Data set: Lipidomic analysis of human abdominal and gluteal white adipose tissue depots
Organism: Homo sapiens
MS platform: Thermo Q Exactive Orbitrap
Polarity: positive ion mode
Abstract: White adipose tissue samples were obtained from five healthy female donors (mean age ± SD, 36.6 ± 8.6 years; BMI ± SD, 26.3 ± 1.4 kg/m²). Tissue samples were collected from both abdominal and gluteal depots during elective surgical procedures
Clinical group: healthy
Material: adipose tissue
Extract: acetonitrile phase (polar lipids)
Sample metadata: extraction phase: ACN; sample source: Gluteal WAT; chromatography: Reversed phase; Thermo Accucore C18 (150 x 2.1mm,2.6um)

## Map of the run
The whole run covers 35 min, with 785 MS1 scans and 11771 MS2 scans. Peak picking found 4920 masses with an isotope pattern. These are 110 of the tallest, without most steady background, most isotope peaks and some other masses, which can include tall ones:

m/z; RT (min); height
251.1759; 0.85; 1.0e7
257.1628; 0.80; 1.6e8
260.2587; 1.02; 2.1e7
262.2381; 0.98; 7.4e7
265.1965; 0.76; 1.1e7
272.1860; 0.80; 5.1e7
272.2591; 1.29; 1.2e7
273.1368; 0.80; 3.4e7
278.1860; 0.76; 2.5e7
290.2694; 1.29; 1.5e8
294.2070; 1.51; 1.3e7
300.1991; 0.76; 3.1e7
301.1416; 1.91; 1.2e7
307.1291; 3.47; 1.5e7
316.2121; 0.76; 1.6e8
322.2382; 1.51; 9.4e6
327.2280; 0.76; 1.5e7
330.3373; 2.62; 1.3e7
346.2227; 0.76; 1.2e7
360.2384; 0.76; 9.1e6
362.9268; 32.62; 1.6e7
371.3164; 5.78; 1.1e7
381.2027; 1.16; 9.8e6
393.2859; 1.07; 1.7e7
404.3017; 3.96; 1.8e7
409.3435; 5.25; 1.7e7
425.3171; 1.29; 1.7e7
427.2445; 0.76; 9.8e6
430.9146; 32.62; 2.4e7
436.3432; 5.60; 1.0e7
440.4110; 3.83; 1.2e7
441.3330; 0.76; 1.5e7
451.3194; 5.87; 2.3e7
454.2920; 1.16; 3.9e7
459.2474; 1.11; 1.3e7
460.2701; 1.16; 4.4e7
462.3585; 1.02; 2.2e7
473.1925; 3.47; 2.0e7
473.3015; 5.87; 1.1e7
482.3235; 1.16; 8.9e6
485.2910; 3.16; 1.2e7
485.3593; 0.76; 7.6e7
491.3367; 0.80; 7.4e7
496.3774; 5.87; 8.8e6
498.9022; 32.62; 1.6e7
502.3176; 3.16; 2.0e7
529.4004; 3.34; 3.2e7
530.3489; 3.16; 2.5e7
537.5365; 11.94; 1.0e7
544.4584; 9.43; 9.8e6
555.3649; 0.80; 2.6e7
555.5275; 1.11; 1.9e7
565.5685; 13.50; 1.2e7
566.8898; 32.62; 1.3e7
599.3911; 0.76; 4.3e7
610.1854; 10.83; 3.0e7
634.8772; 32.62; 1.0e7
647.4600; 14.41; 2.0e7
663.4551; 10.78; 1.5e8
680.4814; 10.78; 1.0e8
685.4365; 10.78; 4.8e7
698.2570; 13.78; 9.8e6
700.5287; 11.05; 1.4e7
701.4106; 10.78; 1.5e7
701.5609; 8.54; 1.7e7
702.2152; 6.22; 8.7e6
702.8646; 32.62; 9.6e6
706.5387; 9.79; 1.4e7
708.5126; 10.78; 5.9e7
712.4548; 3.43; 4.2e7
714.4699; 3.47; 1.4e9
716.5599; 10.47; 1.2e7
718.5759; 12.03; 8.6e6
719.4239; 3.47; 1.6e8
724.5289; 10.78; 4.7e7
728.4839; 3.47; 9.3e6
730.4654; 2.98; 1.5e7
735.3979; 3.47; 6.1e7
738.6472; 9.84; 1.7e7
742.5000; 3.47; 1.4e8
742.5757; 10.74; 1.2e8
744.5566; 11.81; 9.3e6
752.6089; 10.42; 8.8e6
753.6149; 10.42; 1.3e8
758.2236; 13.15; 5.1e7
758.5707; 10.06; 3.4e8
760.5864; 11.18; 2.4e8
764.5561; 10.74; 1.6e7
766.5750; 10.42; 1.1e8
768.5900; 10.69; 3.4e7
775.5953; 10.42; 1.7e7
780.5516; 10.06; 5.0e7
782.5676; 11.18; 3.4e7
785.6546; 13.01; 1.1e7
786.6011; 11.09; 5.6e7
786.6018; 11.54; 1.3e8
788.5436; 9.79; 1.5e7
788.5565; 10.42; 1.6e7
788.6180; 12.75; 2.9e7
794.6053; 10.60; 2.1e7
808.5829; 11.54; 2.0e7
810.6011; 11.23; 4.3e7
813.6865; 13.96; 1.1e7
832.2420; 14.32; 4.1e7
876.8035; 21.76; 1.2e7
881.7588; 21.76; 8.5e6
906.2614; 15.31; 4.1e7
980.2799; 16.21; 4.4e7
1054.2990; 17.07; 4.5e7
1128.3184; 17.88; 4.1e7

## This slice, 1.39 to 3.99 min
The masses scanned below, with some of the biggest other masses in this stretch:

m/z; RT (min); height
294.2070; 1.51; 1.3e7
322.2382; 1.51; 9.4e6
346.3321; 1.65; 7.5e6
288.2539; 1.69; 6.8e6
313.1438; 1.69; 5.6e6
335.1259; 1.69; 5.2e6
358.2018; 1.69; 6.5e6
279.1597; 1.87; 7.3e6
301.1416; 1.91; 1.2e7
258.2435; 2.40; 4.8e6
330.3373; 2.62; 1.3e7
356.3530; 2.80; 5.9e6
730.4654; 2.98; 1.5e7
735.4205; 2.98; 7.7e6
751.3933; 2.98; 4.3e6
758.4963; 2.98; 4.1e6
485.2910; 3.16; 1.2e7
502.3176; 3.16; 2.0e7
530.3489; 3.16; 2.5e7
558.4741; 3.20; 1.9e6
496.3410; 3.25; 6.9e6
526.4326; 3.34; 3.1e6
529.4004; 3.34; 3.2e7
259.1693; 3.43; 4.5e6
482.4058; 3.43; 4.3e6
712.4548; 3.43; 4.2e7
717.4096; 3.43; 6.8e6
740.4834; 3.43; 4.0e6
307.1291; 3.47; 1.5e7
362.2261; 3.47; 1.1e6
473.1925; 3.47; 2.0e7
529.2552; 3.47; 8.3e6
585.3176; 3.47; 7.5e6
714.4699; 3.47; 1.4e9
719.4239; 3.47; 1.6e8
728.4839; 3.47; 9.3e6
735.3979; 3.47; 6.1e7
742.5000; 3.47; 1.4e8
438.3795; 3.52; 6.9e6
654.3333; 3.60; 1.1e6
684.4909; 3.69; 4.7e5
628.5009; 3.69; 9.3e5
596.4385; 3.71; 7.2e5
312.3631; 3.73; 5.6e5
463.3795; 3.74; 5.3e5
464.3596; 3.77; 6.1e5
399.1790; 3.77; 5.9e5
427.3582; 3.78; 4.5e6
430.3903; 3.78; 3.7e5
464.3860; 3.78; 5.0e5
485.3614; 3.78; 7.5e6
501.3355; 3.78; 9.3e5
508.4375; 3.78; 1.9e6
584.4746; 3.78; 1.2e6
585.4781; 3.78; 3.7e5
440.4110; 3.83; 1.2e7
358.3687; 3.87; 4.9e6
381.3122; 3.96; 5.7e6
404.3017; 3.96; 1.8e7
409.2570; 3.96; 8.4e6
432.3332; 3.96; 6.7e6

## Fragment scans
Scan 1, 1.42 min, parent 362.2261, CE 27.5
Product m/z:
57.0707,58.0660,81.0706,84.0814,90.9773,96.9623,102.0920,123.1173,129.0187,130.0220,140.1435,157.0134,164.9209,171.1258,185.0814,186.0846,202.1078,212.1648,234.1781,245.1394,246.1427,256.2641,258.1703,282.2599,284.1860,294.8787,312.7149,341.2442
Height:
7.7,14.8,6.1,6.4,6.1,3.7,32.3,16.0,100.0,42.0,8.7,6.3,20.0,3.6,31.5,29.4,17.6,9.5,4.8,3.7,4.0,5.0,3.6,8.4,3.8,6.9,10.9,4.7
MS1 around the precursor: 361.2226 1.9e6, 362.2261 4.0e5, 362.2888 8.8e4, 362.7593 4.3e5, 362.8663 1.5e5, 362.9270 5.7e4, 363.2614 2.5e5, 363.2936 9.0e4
The ion is C18H33O7+. The selected precursor is its M+1 isotope peak.

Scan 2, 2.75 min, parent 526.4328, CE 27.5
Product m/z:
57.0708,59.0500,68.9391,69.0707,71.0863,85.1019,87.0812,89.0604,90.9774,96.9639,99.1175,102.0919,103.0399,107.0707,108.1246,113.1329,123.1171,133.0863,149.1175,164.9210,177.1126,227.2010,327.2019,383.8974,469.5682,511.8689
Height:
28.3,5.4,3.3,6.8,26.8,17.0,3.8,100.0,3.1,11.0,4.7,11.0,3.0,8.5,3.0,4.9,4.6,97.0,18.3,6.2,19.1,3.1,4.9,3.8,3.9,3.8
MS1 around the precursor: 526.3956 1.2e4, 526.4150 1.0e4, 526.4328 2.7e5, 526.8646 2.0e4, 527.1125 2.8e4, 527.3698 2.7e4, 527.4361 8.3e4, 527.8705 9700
Tentatively CCCCCCCCCCCCCOCCOCCOCCOCCOCCOCCOCCO or a related isomer (C27H56O8, [M+NH4]+). (p = 0.67). Likely class: Organooxygen compounds.
Fragment ions: 57.0708: C4H9+ | 59.0500: C3H7O+ | 69.0707: C5H9+ | 71.0863: C5H11+ | 85.1019: C6H13+ | 99.1175: C7H15+ | 107.0707: C4H11O3+ | 113.1329: C8H17+ | 123.1171: C9H15+ | 149.1175: C7H17O3+ | 327.2019: C14H31O8+ (C13H29N lost)

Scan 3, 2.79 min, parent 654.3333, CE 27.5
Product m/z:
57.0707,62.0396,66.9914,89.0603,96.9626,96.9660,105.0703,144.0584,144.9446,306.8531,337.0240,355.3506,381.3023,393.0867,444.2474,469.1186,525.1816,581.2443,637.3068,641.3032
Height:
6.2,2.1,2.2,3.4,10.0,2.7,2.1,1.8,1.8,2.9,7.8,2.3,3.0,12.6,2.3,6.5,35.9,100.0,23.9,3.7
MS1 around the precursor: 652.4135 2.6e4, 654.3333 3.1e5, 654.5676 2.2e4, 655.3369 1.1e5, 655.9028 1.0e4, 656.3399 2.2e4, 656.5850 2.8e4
Best ion formula, uncertain: C33H54NO8P2+. (p = 0.58).
Candidates for C33H50O8P2 [M+NH4]+, with the chance of each: CC(C)(C)c1ccc(OP2(=O)OCC3(CO2)COP(=O)(Oc2ccc(C(C)(C)C)cc2C(C)(C)C)OC3)c(C(C)(C)C)c1: 28% | other: 72%
Fragment ions: 57.0707: C4H9+ | 337.0240: C11H15O8P2+ | 393.0867: C15H23O8P2+ | 469.1186: C21H27O8P2+ (C12H27N lost) | 525.1816: C25H35O8P2+ (C8H19N lost) | 581.2443: C29H43O8P2+ (C4H11N lost) | 637.3068: C33H51O8P2+ (NH3 lost)

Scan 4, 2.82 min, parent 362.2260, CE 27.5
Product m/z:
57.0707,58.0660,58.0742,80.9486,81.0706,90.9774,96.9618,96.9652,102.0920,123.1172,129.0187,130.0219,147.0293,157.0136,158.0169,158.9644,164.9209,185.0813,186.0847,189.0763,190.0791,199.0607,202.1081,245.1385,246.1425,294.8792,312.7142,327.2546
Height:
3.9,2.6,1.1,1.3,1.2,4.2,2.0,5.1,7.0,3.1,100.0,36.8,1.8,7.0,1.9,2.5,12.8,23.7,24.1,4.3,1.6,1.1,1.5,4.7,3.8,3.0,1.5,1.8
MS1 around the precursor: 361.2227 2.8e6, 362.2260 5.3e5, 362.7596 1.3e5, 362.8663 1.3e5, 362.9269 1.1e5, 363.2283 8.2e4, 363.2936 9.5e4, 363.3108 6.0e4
Likely Tributyl citrate, CCCCOC(=O)CC(O)(CC(=O)OCCCC)C(=O)OCCCC (C18H32O7, [M+H]+). (p = 0.77) Likely class: Carboxylic acids and derivatives. The selected precursor is its M+1 isotope peak.

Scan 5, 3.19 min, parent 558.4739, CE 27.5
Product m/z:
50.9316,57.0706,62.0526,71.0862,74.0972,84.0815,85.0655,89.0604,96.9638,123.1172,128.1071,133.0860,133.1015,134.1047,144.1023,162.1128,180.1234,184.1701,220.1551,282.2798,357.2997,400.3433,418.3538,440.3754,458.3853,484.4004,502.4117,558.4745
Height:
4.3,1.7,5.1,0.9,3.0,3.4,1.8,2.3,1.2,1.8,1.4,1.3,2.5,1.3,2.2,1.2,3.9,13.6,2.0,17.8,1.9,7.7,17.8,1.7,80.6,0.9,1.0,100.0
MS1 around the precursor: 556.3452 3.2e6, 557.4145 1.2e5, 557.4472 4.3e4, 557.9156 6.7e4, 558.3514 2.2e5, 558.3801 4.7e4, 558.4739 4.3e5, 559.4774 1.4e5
The ion is C32H64NO6+. (p = 0.91).
Fragment ions: 84.0815: C5H10N+ | 180.1234: C7H18NO4+ | 184.1701: C11H22NO+ | 282.2798: C18H36NO+ | 400.3433: C23H46NO4+ (C9H18O2 lost) | 418.3538: C23H48NO5+ (C9H16O lost) | 458.3853: C26H52NO5+ (C6H12O lost) | 558.4745: precursor

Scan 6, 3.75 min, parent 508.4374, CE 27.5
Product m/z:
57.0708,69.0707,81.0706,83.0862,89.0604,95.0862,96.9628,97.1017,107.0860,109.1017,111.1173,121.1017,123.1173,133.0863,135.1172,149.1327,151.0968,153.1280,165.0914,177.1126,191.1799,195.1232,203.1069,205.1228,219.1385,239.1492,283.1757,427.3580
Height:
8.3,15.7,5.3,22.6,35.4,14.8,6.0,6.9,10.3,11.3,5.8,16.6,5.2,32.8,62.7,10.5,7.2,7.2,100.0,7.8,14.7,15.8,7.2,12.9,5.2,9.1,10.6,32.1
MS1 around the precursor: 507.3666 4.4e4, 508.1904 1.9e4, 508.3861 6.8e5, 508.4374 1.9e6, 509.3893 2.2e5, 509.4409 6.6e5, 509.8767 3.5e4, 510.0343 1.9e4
Best ion formula, uncertain: C31H58NO4+. This spectrum alone may not be enough to confirm it. (p = 0.78).
Fragment ions: 57.0708: C4H9+ | 69.0707: C5H9+ | 81.0706: C6H9+ | 83.0862: C6H11+ | 95.0862: C7H11+ | 97.1017: C7H13+ | 107.0860: C8H11+ | 109.1017: C8H13+ | 111.1173: C8H15+ | 121.1017: C9H13+ | 123.1173: C9H15+ | 135.1172: C10H15+ | 149.1327: C11H17+ | 151.0968: C6H15O4+ | 153.1280: C10H17O+ | 165.0914: C10H13O2+ | 191.1799: C14H23+ | 203.1069: C13H15O2+ | 205.1228: C13H17O2+ | 219.1385: C14H19O2+ | 427.3580: C29H47O2+

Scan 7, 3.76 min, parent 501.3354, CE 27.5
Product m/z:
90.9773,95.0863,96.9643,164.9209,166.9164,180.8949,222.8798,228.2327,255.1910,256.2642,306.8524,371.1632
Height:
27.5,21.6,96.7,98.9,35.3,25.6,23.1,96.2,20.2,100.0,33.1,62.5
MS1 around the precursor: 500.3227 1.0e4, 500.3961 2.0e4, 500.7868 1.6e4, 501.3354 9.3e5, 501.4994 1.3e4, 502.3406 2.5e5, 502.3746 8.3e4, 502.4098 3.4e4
The ion is C29H50KO4+. This ion alone may not settle the call. Some main peaks are unassigned, so the spectrum may be mixed.

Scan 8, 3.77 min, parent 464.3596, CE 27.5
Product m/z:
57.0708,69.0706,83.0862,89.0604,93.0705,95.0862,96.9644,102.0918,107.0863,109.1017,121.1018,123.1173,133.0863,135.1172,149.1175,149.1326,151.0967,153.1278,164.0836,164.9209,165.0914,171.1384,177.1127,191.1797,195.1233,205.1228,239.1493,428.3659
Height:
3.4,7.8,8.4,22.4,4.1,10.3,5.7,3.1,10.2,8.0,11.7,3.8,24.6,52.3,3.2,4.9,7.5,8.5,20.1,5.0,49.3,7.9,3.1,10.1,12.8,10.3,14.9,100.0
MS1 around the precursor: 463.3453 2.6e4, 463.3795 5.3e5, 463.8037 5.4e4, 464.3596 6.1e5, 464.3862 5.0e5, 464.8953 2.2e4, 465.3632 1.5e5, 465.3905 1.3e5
Best ion formula, uncertain: C24H50NO7+. This spectrum alone may not be enough to confirm it. (p = 0.81).
Candidates for C24H46O7 [M+NH4]+, with the chance of each: Tetraethylene glycol di(2-ethylhexanoate), CCCCC(CC)C(=O)OCCOCCOCCOCCOC(=O)C(CC)CCCC: 48% | 2-[2-[2-(2-octanoyloxyethoxy)ethoxy]ethoxy]ethyl octanoate, CCCCCCCC(=O)OCCOCCOCCOCCOC(=O)CCCCCCC: 3% | other: 49%
Fragment ions: 69.0706: C5H9+ | 83.0862: C6H11+ | 93.0705: C7H9+ | 95.0862: C7H11+ | 107.0863: C8H11+ | 109.1017: C8H13+ | 121.1018: C9H13+ | 135.1172: C10H15+ | 149.1326: C11H17+ | 151.0967: C6H15O4+ | 153.1278: C10H17O+ | 164.0836: C10H12O2+• | 165.0914: C10H13O2+ | 171.1384: C10H19O2+ | 191.1797: C14H23+ | 195.1233: C8H19O5+ | 205.1228: C13H17O2+ | 239.1493: C10H23O6+

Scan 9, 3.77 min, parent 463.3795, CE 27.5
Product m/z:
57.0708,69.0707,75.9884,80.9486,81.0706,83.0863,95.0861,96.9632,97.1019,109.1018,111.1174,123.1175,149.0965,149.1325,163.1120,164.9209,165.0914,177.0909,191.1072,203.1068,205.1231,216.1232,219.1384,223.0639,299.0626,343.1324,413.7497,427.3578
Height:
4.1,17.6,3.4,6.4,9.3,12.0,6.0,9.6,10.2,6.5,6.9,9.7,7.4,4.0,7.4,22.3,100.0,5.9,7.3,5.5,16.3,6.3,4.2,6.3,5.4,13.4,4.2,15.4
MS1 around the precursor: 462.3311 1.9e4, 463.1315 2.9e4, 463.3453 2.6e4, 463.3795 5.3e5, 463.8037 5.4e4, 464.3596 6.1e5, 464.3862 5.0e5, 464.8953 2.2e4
Appears at about the same time as scan 7, and together they fit one molecule, C29H50O4, as [M+K]+ there and [M+H]+ here. Without that clue: Losses from the precursor: 2 H2O to 427.3578. Fragments with one fitting formula: 163.1120 C11H15O+, 149.0965 C10H13O+, 123.1175 C9H15+, 111.1174 C8H15+, 109.1018 C8H13+, 97.1019 C7H13+, 95.0861 C7H11+, 83.0863 C6H11+, 81.0706 C6H9+.

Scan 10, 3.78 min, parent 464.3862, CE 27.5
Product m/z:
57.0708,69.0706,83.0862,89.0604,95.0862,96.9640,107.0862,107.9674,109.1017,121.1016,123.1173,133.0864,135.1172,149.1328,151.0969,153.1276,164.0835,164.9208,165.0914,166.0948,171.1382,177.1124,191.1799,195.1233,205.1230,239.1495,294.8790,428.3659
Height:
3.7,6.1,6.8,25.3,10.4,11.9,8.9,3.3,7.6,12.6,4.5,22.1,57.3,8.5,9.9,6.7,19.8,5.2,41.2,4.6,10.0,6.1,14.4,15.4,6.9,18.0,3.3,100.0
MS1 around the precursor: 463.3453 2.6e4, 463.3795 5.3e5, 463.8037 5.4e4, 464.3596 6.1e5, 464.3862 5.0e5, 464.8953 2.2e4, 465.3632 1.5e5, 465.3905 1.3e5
Losses from the precursor: 2 H2O to 428.3659. Fragments with one fitting formula: 171.1382 C10H19O2+, 153.1276 C10H17O+, 151.0969 C6H15O4+, 149.1328 C11H17+, 135.1172 C10H15+, 133.0864 C6H13O3+, 121.1016 C9H13+, 109.1017 C8H13+, 107.0862 C8H11+, 95.0862 C7H11+, 89.0604 C4H9O2+, 83.0862 C6H11+, 69.0706 C5H9+. Often a marker: 133.0864 (polyethylene glycol unit), 89.0604 (polyethylene glycol unit); isomers are possible. The spectrum may be mixed.

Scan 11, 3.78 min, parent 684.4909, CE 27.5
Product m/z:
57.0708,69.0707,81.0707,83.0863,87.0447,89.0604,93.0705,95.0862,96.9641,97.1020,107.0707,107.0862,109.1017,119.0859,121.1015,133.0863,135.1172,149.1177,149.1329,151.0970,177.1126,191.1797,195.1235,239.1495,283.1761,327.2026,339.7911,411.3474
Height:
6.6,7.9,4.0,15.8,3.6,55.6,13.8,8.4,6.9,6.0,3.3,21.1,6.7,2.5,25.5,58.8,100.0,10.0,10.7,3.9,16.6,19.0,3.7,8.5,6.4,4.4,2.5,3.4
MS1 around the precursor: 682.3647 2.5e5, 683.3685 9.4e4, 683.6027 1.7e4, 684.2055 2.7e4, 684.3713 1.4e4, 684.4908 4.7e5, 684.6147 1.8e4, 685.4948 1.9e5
Likely formula C34H66O12 ([M+NH4]+, ion C34H70NO12+). (p = 0.70).
Candidates for C34H66O12 [M+NH4]+, with the chance of each: CC(C)CC(C)(C#CC(C)(CC(C)C)OCCOCCOCCOCCOCCO)OCCOCCOCCOCCOCCO: 35% | other: 65%
Fragment ions: 57.0708: C4H9+ | 69.0707: C5H9+ | 83.0863: C6H11+ | 89.0604: C4H9O2+ | 93.0705: C7H9+ | 95.0862: C7H11+ | 97.1020: C7H13+ | 107.0862: C8H11+ | 109.1017: C8H13+ | 121.1015: C9H13+ | 133.0863: C6H13O3+ | 135.1172: C10H15+ | 149.1177: C7H17O3+ | 149.1329: C11H17+ | 177.1126: C8H17O4+ | 191.1797: C14H23+ | 239.1495: C10H23O6+ | 283.1761: C12H27O7+ | 327.2026: C14H31O8+

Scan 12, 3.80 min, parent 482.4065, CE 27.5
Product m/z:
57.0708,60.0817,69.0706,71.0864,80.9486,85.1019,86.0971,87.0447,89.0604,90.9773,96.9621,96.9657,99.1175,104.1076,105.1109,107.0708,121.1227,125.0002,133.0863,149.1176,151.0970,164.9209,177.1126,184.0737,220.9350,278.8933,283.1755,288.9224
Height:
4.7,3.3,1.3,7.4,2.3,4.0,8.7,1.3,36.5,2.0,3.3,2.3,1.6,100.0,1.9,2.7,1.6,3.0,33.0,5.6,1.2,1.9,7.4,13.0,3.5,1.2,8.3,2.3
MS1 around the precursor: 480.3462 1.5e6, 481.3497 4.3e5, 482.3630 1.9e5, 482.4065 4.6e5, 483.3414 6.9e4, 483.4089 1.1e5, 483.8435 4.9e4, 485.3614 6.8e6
The ion is C25H56NO7+. This scan alone may not settle the call. (p = 0.94).
Fragment ions: 57.0708: C4H9+ | 71.0864: C5H11+ | 85.1019: C6H13+ | 149.1176: C7H17O3+ | 283.1755: C12H27O7+ (C13H29N lost)

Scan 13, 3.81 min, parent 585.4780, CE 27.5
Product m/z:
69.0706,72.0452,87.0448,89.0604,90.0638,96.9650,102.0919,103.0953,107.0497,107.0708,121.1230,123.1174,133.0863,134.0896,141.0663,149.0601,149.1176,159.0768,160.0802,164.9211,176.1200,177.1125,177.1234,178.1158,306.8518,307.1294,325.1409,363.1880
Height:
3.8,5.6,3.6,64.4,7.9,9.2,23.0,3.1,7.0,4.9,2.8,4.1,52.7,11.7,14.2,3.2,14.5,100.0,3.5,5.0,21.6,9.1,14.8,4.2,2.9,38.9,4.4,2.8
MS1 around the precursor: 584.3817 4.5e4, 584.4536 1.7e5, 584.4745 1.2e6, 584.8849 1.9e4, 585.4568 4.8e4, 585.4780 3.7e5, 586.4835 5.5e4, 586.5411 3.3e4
The ion is C30H66NO9+. The selected precursor is its M+1 isotope peak.

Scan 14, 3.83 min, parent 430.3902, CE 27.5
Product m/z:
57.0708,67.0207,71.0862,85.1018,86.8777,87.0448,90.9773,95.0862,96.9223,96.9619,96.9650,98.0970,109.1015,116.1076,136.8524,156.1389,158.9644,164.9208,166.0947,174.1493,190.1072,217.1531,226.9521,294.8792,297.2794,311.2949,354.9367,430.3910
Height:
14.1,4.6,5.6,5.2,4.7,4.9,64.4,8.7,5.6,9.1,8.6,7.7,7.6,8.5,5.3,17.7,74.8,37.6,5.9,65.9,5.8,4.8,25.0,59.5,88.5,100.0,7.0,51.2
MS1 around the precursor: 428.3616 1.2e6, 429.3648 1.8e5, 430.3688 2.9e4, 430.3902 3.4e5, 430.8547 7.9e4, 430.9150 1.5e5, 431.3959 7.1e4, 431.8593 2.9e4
Likely formula C25H51NO4 ([M+H]+, ion C25H52NO4+). This scan alone may not settle the call. (p = 0.89).
Candidates for C25H51NO4 [M+H]+, with the chance of each: CCCCCCCCCCCCCCCC(=O)OC(C)CN(CC(C)O)CC(C)O (in silico): 11% | other: 89%
Fragment ions: 57.0708: C4H9+ | 71.0862: C5H11+ | 85.1018: C6H13+ | 87.0448: C4H7O2+ | 95.0862: C7H11+ | 98.0970: C6H12N+ | 109.1015: C8H13+ | 116.1076: C6H14NO+ | 156.1389: C9H18NO+ | 174.1493: C9H20NO2+ | 190.1072: C8H16NO4+ | 297.2794: C19H37O2+ (C6H15NO2 lost) | 311.2949: C20H39O2+ (C5H13NO2 lost) | 430.3910: precursor

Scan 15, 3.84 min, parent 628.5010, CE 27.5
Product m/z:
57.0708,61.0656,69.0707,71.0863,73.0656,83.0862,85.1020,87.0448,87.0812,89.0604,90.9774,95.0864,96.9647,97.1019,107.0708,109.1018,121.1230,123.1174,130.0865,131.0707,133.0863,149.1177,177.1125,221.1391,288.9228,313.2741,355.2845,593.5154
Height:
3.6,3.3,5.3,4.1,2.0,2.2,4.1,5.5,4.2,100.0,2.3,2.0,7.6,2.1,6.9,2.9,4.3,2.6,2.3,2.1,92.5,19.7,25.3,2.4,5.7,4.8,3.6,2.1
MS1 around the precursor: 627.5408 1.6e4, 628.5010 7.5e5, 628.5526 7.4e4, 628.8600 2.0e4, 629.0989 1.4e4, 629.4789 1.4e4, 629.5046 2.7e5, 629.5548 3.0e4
Likely formula C32H66O10 ([M+NH4]+, ion C32H70NO10+). (p = 0.82).
Candidates for C32H66O10 [M+NH4]+, with the chance of each: CCCCCCCCCCCCCCOCCOCCOCCOCCOCCOCCOCCOCCOCCO: 46% | other: 54%
Fragment ions: 69.0707: C5H9+ | 71.0863: C5H11+ | 85.1020: C6H13+ | 87.0448: C4H7O2+ | 87.0812: C5H11O+ | 89.0604: C4H9O2+ | 107.0708: C4H11O3+ | 133.0863: C6H13O3+ | 149.1177: C7H17O3+ | 177.1125: C8H17O4+ | 313.2741: C19H37O3+

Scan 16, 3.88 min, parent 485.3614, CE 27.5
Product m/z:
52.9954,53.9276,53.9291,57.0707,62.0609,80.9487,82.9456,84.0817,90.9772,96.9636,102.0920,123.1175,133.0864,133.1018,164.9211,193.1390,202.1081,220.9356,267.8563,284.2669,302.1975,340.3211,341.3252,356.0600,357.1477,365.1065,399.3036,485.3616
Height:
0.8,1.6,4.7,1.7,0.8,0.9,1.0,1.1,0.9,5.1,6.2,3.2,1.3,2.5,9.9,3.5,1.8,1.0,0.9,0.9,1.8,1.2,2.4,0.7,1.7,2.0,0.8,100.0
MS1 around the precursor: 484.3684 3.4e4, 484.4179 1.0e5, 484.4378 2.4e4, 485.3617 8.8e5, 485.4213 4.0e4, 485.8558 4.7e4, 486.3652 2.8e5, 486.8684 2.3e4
Appears at about the same time as scan 7, and the two masses fit one molecule, C29H50O4, as [M+K]+ there and [M+Na]+ here. Without that clue: Fragments with one fitting formula: 133.1018 C10H13+, 133.0864 C6H13O3+, 123.1175 C9H15+, 102.0920 C5H12NO+.

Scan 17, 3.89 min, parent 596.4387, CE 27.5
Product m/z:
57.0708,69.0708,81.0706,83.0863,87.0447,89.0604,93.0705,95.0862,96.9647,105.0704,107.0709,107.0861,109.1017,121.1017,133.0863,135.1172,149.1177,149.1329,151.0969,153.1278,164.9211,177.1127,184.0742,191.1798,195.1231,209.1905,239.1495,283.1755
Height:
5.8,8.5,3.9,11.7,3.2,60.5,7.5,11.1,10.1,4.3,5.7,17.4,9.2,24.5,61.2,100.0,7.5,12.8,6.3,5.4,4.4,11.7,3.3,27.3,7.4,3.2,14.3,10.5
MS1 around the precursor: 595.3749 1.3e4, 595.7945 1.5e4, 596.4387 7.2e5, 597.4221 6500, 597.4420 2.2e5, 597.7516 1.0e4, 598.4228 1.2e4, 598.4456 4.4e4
Best ion formula, uncertain: C30H62NO10+. (p = 0.52).
Fragment ions: 57.0708: C4H9+ | 69.0708: C5H9+ | 83.0863: C6H11+ | 89.0604: C4H9O2+ | 93.0705: C7H9+ | 95.0862: C7H11+ | 105.0704: C8H9+ | 107.0709: C4H11O3+ | 107.0861: C8H11+ | 109.1017: C8H13+ | 121.1017: C9H13+ | 133.0863: C6H13O3+ | 135.1172: C10H15+ | 149.1177: C7H17O3+ | 149.1329: C11H17+ | 151.0969: C6H15O4+ | 153.1278: C10H17O+ | 177.1127: C8H17O4+ | 191.1798: C14H23+ | 195.1231: C8H19O5+ | 239.1495: C10H23O6+ | 283.1755: C12H27O7+

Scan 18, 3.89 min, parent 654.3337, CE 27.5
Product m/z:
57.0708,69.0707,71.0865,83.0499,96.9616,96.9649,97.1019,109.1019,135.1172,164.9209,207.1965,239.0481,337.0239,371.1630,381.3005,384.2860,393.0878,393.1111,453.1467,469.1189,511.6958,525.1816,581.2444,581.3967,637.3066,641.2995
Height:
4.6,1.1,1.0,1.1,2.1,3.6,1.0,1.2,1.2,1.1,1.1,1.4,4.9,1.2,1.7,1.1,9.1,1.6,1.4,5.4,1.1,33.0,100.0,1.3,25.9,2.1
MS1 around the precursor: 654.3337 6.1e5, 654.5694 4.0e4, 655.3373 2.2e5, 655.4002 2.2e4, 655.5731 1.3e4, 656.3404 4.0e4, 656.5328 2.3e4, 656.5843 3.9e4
Best ion formula, uncertain: C33H54NO8P2+. (p = 0.58).
Candidates for C33H50O8P2 [M+NH4]+, with the chance of each: CC(C)(C)c1ccc(OP2(=O)OCC3(CO2)COP(=O)(Oc2ccc(C(C)(C)C)cc2C(C)(C)C)OC3)c(C(C)(C)C)c1: 29% | other: 71%
Fragment ions: 57.0708: C4H9+ | 337.0239: C11H15O8P2+ | 393.0878: C15H23O8P2+ | 469.1189: C21H27O8P2+ (C12H27N lost) | 525.1816: C25H35O8P2+ (C8H19N lost) | 581.2444: C29H43O8P2+ (C4H11N lost) | 637.3066: C33H51O8P2+ (NH3 lost)

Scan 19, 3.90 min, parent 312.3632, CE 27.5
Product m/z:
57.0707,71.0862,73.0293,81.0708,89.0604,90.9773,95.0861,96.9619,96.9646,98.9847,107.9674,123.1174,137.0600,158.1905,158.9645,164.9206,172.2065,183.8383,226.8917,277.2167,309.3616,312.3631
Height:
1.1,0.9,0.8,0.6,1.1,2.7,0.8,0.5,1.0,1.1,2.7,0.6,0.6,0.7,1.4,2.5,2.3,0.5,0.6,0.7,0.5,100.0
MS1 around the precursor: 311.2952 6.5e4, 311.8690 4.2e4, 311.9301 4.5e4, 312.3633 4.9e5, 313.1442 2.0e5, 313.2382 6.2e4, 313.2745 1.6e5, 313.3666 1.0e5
Fragments with one fitting formula: 172.2065 C11H26N+, 158.1905 C10H24N+, 95.0861 C7H11+, 89.0604 C4H9O2+, 71.0862 C5H11+. Often a marker: 89.0604 (polyethylene glycol unit); isomers are possible.

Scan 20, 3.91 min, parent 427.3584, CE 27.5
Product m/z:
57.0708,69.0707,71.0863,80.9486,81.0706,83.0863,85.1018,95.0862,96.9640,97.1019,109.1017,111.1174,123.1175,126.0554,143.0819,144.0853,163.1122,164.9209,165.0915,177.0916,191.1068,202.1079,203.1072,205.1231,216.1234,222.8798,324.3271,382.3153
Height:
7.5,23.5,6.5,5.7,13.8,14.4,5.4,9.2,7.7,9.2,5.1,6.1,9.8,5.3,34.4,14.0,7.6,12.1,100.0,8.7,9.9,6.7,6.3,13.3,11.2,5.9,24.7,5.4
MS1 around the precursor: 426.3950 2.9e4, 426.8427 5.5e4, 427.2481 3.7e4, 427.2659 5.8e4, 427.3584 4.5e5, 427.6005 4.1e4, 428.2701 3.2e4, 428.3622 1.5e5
Best ion formula, uncertain: C29H47O2+. (p = 0.51).
Candidates for C29H46O2 [M+H]+, with the chance of each: CC(C)=CCCC(C)CCCC(C)=CCCC1(C)CCc2c(C)c(O)c(C)c(C)c2O1 (in silico): 13% | other: 87%
Fragment ions: 57.0708: C4H9+ | 69.0707: C5H9+ | 71.0863: C5H11+ | 81.0706: C6H9+ | 83.0863: C6H11+ | 85.1018: C6H13+ | 95.0862: C7H11+ | 97.1019: C7H13+ | 109.1017: C8H13+ | 111.1174: C8H15+ | 123.1175: C9H15+ | 163.1122: C11H15O+ | 165.0915: C10H13O2+ | 177.0916: C11H13O2+ | 191.1068: C12H15O2+ | 203.1072: C13H15O2+ | 205.1231: C13H17O2+

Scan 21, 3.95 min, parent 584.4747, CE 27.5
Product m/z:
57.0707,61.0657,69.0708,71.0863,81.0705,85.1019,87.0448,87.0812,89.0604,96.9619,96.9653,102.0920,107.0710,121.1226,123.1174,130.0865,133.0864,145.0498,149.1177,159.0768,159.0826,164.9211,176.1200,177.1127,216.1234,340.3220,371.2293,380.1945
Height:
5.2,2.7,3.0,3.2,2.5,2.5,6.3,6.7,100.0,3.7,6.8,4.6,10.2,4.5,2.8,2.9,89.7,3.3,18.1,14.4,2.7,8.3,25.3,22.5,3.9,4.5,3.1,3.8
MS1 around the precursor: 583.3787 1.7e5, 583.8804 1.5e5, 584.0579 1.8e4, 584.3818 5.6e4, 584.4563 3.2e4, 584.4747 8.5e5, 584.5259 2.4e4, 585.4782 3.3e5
Likely formula C30H62O9 ([M+NH4]+, ion C30H66NO9+). (p = 0.86).
Candidates for C30H62O9 [M+NH4]+, with the chance of each: CCCCCCCCCCCCCCOCCOCCOCCOCCOCCOCCOCCOCCO: 48% | other: 52%
Fragment ions: 57.0707: C4H9+ | 87.0448: C4H7O2+ | 87.0812: C5H11O+ | 89.0604: C4H9O2+ | 107.0710: C4H11O3+ | 133.0864: C6H13O3+ | 149.1177: C7H17O3+ | 176.1200: C12H16O+• | 177.1127: C8H17O4+

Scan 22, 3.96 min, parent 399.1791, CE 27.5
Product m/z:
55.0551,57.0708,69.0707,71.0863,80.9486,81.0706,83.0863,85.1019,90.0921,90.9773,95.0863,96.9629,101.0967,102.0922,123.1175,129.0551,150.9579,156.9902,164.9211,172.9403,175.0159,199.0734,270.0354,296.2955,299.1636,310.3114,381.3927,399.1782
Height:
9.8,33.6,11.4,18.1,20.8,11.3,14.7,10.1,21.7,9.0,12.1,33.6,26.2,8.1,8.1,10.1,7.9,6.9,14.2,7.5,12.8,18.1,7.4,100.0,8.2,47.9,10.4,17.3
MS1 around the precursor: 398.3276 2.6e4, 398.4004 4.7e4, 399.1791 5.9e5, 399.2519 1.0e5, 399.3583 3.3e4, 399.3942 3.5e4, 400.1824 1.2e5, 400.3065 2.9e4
The ion is C18H32KO7+. This ion alone may not settle the call. Some main peaks are unassigned, so the spectrum may be mixed.

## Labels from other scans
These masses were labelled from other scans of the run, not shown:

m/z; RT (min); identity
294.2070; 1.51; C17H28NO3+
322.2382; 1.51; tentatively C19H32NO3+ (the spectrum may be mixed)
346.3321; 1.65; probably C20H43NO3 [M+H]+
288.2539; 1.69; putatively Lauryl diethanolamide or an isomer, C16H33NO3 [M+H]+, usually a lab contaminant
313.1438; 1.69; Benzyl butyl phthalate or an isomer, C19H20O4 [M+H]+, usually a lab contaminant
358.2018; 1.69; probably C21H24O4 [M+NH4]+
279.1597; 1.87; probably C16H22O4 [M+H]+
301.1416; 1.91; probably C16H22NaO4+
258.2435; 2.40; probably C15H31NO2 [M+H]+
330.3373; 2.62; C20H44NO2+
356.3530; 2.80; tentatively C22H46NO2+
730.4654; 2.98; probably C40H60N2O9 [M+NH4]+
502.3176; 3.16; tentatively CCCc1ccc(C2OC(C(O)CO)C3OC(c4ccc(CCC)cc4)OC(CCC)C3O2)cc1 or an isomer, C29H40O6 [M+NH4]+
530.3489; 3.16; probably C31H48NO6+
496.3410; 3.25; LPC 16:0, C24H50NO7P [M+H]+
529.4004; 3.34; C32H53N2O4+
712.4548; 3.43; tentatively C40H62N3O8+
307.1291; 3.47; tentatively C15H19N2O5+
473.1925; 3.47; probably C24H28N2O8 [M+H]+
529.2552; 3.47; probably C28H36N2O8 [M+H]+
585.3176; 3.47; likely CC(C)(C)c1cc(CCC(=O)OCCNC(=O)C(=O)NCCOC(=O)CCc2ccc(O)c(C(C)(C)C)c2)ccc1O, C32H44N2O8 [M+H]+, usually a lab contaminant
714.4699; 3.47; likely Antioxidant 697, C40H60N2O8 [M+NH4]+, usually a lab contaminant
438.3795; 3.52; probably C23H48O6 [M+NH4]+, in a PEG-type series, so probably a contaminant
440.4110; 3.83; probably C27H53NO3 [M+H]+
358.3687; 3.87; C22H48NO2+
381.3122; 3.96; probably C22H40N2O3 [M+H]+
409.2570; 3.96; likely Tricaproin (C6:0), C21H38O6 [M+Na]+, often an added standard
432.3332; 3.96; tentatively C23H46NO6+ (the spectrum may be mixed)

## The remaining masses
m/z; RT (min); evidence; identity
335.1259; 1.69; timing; probably [M+Na]+ of the molecule that gives 313.1438 (Benzyl butyl phthalate or an isomer), usually a lab contaminant
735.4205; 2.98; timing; probably [M+Na]+ of the molecule that gives 730.4654 (C40H60N2O9)
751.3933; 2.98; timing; probably [M+K]+ of the molecule that gives 730.4654 (C40H60N2O9)
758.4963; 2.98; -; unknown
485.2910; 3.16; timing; probably [M+H]+ of the molecule that gives 502.3176 (C29H40O6)
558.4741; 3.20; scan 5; C32H64NO6+
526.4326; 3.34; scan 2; tentatively CCCCCCCCCCCCCOCCOCCOCCOCCOCCOCCOCCO or an isomer, C27H56O8 [M+NH4]+, usually a lab contaminant
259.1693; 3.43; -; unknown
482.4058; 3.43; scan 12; probably C25H56NO7+, in a PEG-type series, so probably a contaminant
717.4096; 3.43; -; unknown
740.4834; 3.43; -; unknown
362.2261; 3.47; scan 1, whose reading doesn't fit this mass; unknown
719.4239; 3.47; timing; probably [M+Na]+ of the molecule that gives 714.4699 (likely Antioxidant 697), usually a lab contaminant
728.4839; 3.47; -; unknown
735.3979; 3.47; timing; probably [M+K]+ of the molecule that gives 714.4699 (likely Antioxidant 697), usually a lab contaminant
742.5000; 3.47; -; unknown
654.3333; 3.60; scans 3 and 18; tentatively C33H54NO8P2+
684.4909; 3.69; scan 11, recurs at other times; probably C34H66O12 [M+NH4]+ (perhaps background, or a peak's tail)
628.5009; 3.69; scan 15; probably C32H66O10 [M+NH4]+, in a PEG-type series, so probably a contaminant
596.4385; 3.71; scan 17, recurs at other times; tentatively C30H62NO10+ (perhaps background, or a peak's tail)
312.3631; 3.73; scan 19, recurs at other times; unknown (perhaps background, or a peak's tail)
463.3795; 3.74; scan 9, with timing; probably [M+H]+ of the molecule that gives 501.3355 (C29H50O4)
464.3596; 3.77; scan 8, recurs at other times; tentatively C24H50NO7+ (perhaps background, or a peak's tail)
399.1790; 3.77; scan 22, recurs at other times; probably C18H32KO7+ (the spectrum may be mixed) (perhaps background, or a peak's tail)
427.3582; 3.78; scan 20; tentatively C29H47O2+
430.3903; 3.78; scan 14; probably C25H51NO4 [M+H]+
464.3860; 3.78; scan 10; unknown
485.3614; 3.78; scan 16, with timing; probably [M+Na]+ of the molecule that gives 501.3355 (C29H50O4)
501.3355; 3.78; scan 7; probably C29H50KO4+ (the spectrum may be mixed), which with 463.3795 and 485.3614 fits [M+K]+ of C29H50O4
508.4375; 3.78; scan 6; tentatively C31H58NO4+
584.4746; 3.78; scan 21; probably C30H62O9 [M+NH4]+, in a PEG-type series, so probably a contaminant
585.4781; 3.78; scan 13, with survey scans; probably an isotope peak of 584.4746
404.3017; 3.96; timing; probably [M+NH4]+ of the molecule that gives 409.2570 (likely Tricaproin (C6:0)), often an added standard

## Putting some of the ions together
- At 1.69 min, 2 masses probably come from one molecule, Benzyl butyl phthalate or an isomer (C19H20O4), usually a lab contaminant: 313.1438 [M+H]+ and 335.1259 [M+Na]+.
- At 2.98 min, 3 masses probably come from one molecule, C40H60N2O9: 730.4654 [M+NH4]+, 735.4205 [M+Na]+ and 751.3933 [M+K]+.
- At 3.16 min, 2 masses probably come from one molecule, tentatively CCCc1ccc(C2OC(C(O)CO)C3OC(c4ccc(CCC)cc4)OC(CCC)C3O2)cc1 or an isomer (C29H40O6): 502.3176 [M+NH4]+ and 485.2910 [M+H]+.
- At 3.47 min, 3 masses probably come from one molecule, likely Antioxidant 697 (C40H60N2O8), usually a lab contaminant: 714.4699 [M+NH4]+, 719.4239 [M+Na]+ and 735.3979 [M+K]+.
- At 3.78 min, 3 masses probably come from one molecule, C29H50O4: 501.3355 [M+K]+, 463.3795 [M+H]+ and 485.3614 [M+Na]+.
- At 3.96 min, 2 masses probably come from one molecule, likely Tricaproin (C6:0) (C21H38O6), often an added standard: 409.2570 [M+Na]+ and 404.3017 [M+NH4]+.